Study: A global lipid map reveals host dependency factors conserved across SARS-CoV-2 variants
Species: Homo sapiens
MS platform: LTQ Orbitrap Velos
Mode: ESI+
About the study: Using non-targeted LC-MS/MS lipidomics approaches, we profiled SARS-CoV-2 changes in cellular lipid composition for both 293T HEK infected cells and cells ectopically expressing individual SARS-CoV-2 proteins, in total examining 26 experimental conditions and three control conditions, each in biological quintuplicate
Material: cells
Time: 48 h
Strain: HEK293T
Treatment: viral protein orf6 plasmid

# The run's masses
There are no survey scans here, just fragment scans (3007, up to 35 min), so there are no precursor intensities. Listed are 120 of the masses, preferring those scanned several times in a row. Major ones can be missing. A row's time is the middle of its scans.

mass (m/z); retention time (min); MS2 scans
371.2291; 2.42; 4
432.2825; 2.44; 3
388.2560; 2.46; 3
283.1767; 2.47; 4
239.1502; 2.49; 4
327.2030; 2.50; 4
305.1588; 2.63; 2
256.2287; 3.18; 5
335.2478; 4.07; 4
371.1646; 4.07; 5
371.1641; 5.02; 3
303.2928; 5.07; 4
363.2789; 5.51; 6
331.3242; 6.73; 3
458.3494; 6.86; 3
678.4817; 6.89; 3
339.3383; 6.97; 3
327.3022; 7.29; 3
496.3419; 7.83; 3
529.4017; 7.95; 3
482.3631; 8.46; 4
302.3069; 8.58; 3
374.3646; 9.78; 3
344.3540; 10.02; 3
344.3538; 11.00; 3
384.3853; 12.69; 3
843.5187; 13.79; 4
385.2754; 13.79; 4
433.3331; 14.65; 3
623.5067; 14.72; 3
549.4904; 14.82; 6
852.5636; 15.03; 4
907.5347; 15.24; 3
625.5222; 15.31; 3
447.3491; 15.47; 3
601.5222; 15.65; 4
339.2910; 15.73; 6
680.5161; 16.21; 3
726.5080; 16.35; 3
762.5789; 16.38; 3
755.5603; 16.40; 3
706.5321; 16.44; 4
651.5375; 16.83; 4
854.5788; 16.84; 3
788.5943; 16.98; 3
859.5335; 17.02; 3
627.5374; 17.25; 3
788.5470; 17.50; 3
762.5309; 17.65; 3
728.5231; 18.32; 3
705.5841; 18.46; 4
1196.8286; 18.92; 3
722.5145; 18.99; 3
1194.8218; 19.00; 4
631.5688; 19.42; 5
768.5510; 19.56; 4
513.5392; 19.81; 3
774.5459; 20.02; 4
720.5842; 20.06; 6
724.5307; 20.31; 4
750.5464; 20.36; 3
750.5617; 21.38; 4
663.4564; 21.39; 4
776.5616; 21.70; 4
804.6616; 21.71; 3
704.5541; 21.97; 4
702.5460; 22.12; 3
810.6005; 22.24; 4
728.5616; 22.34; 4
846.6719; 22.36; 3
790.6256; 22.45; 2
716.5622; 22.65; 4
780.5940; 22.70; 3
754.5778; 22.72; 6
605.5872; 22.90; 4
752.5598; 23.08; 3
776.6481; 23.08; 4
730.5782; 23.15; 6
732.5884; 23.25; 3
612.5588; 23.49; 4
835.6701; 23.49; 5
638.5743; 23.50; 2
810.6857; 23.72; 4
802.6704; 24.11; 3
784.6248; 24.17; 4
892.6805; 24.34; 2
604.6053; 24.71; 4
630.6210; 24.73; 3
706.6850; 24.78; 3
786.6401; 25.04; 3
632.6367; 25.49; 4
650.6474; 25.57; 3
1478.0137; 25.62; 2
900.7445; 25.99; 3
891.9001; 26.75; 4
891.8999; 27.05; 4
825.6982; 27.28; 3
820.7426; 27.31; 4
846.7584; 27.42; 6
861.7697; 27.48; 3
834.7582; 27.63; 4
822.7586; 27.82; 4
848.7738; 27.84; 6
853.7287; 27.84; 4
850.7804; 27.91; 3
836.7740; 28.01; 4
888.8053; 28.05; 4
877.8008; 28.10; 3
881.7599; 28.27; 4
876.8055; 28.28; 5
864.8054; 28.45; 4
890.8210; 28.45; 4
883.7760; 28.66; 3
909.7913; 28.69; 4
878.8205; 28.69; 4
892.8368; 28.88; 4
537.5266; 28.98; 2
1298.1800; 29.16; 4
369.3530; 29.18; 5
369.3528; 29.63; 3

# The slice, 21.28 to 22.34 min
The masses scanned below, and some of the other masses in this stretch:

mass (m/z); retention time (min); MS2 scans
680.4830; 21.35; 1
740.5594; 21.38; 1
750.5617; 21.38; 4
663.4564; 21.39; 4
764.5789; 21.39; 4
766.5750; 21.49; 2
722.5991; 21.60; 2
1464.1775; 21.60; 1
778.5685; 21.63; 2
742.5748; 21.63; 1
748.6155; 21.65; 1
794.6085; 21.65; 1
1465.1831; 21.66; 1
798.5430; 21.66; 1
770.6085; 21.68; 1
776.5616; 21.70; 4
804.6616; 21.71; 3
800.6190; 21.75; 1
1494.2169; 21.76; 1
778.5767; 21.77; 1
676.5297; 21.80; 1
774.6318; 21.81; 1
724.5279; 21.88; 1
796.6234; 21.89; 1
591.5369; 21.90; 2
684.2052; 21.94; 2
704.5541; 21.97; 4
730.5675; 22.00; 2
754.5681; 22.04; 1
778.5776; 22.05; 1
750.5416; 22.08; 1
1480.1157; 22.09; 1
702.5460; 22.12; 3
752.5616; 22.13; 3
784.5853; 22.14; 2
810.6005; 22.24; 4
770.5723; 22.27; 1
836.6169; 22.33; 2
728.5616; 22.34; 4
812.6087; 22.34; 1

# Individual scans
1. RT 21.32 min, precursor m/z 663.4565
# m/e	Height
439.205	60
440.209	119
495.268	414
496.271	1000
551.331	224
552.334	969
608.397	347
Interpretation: [M+H]+ of C42H63O4P, probably Tris(2,4-di-tert-butylphenyl)phosphate, CC(C)(C)c1ccc(OP(=O)(Oc2ccc(C(C)(C)C)cc2C(C)(C)C)Oc2ccc(C(C)(C)C)cc2C(C)(C)C)c(C(C)(C)C)c1.

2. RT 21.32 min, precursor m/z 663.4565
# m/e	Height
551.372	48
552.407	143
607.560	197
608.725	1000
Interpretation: The ion is C42H64O4P+. This scan alone may not settle the call. Much of the strong signal is not assigned to this ion.

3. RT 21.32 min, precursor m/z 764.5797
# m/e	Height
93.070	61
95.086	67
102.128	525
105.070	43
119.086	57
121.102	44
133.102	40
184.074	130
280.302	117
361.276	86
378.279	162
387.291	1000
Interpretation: Fragments with one fitting formula: 119.086 C9H11+, 102.128 C6H16N+, 95.086 C7H11+, 93.070 C7H9+.

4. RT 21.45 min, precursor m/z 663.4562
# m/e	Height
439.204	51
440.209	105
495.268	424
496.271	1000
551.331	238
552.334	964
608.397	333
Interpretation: [M+H]+ of C42H63O4P, probably Tris(2,4-di-tert-butylphenyl)phosphate, CC(C)(C)c1ccc(OP(=O)(Oc2ccc(C(C)(C)C)cc2C(C)(C)C)Oc2ccc(C(C)(C)C)cc2C(C)(C)C)c(C(C)(C)C)c1.

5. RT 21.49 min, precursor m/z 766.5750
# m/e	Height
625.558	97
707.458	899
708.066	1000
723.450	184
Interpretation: Best ion formula, uncertain: C44H81NO7P+. This scan alone may not settle the call. Much of the strong signal is not assigned to this ion.

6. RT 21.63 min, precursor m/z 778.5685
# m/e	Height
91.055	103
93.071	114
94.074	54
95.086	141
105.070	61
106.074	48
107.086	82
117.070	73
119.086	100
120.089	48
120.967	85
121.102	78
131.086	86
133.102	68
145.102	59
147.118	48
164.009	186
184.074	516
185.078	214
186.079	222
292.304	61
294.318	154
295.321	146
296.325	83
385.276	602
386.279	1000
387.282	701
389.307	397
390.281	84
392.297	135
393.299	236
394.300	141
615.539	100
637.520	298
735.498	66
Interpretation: Best ion formula, uncertain: C45H79NO7P+. The selected precursor is its M+2 isotope peak. (p = 0.51)

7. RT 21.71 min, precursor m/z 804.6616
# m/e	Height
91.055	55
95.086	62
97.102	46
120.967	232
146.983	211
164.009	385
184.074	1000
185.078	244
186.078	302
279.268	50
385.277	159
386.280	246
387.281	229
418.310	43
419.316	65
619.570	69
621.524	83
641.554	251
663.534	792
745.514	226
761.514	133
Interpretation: Fragments with one fitting formula: 95.086 C7H11+, 91.055 C7H7+.

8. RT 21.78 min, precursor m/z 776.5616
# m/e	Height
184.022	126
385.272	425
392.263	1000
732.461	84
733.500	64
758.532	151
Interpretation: Best ion formula, uncertain: C45H79NO7P+. This scan alone may not settle the call.

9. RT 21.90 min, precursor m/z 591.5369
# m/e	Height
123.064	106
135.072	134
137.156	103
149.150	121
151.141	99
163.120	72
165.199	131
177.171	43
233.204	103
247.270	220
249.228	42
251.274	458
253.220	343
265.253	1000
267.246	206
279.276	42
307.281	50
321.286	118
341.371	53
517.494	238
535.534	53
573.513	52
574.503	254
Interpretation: The ion is C38H71O4+.

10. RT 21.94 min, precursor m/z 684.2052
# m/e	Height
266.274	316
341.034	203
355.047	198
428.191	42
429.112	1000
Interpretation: Reads as siloxane background ion. This scan alone may not settle the call. (p = 0.93)

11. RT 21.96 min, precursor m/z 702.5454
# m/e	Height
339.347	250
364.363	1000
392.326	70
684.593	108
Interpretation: Best ion formula, uncertain: C39H77NO7P+. This scan alone may not settle the call. Much of the strong signal is not assigned to this ion.

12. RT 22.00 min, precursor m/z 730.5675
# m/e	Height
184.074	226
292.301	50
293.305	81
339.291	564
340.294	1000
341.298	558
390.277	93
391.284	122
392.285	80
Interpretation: Best ion formula, uncertain: C41H79NO7P+. The selected precursor is its M+2 isotope peak. (p = 0.51)

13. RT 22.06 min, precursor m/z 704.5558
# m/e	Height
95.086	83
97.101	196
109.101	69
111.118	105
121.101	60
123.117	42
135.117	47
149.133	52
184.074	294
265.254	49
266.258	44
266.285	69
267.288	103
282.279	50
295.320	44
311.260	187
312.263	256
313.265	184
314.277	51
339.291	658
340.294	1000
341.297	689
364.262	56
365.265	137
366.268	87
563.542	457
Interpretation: Fragments with one fitting formula: 149.133 C11H17+, 111.118 C8H15+, 109.101 C8H13+, 97.101 C7H13+, 95.086 C7H11+.

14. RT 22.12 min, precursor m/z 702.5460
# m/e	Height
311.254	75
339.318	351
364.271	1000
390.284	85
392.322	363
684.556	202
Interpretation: The ion is C39H77NO7P+. This scan alone may not settle the call.

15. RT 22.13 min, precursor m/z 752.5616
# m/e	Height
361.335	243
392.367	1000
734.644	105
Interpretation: Tentatively the lipid PE O-38:5 (C43H78NO7P, [M+H]+). This scan alone may not settle the call. (p = 0.69)

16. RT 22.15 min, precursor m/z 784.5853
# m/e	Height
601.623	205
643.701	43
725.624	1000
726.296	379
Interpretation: Best ion formula, uncertain: C42H84NNaO8P+. This scan alone may not settle the call. Much of the strong signal is not assigned to this ion.

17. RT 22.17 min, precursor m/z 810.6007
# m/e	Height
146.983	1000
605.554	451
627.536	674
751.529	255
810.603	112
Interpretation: Precursor loses C3H9N to 751.529. The ion is C44H86NNaO8P+. This scan alone may not settle the call. (p = 0.92)

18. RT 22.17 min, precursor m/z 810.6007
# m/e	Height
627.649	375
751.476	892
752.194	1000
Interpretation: The ion is C44H86NNaO8P+. This scan alone may not settle the call. Much of the strong signal is not assigned to this ion.

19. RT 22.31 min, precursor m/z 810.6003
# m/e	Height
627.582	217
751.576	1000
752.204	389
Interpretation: Best ion formula, uncertain: C44H86NNaO8P+. This scan alone may not settle the call. Much of the strong signal is not assigned to this ion.

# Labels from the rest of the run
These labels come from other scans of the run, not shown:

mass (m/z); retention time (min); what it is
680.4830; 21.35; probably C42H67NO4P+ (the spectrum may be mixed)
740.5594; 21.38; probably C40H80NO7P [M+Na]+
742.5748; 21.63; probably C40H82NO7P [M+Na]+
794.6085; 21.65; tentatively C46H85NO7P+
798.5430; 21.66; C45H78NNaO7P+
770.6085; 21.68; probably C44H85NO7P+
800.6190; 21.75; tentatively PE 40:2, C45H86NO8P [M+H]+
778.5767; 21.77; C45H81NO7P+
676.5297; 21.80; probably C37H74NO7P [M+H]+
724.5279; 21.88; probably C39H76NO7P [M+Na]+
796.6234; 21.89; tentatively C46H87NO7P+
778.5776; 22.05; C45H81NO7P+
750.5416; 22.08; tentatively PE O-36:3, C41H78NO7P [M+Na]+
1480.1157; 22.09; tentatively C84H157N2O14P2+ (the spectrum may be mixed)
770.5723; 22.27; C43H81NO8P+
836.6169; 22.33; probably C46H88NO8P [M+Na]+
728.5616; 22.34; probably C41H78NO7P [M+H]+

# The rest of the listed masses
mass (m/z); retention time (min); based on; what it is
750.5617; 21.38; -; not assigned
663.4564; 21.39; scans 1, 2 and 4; likely Tris(2,4-di-tert-butylphenyl)phosphate, C42H63O4P [M+H]+, usually a lab contaminant
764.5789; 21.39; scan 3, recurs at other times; not assigned (perhaps background, or a peak's tail)
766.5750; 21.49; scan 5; tentatively C44H81NO7P+ (the spectrum may be mixed)
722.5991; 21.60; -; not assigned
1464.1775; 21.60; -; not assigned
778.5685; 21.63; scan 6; perhaps an isotope peak of C45H79NO7P+
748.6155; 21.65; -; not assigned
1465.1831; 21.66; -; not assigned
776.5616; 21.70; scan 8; tentatively C45H79NO7P+
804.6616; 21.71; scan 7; not assigned
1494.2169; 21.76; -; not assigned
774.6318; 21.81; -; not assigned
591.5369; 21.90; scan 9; probably C38H71O4+
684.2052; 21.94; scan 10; probably a siloxane background ion
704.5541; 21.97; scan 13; not assigned
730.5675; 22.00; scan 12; perhaps an isotope peak of C41H79NO7P+
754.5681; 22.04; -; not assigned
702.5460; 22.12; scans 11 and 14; tentatively C39H77NO7P+ (the spectrum may be mixed)
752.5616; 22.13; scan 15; tentatively PE O-38:5, C43H78NO7P [M+H]+
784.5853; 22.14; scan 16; tentatively C42H84NNaO8P+ (the spectrum may be mixed)
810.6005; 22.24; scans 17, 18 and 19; probably C44H86NNaO8P+
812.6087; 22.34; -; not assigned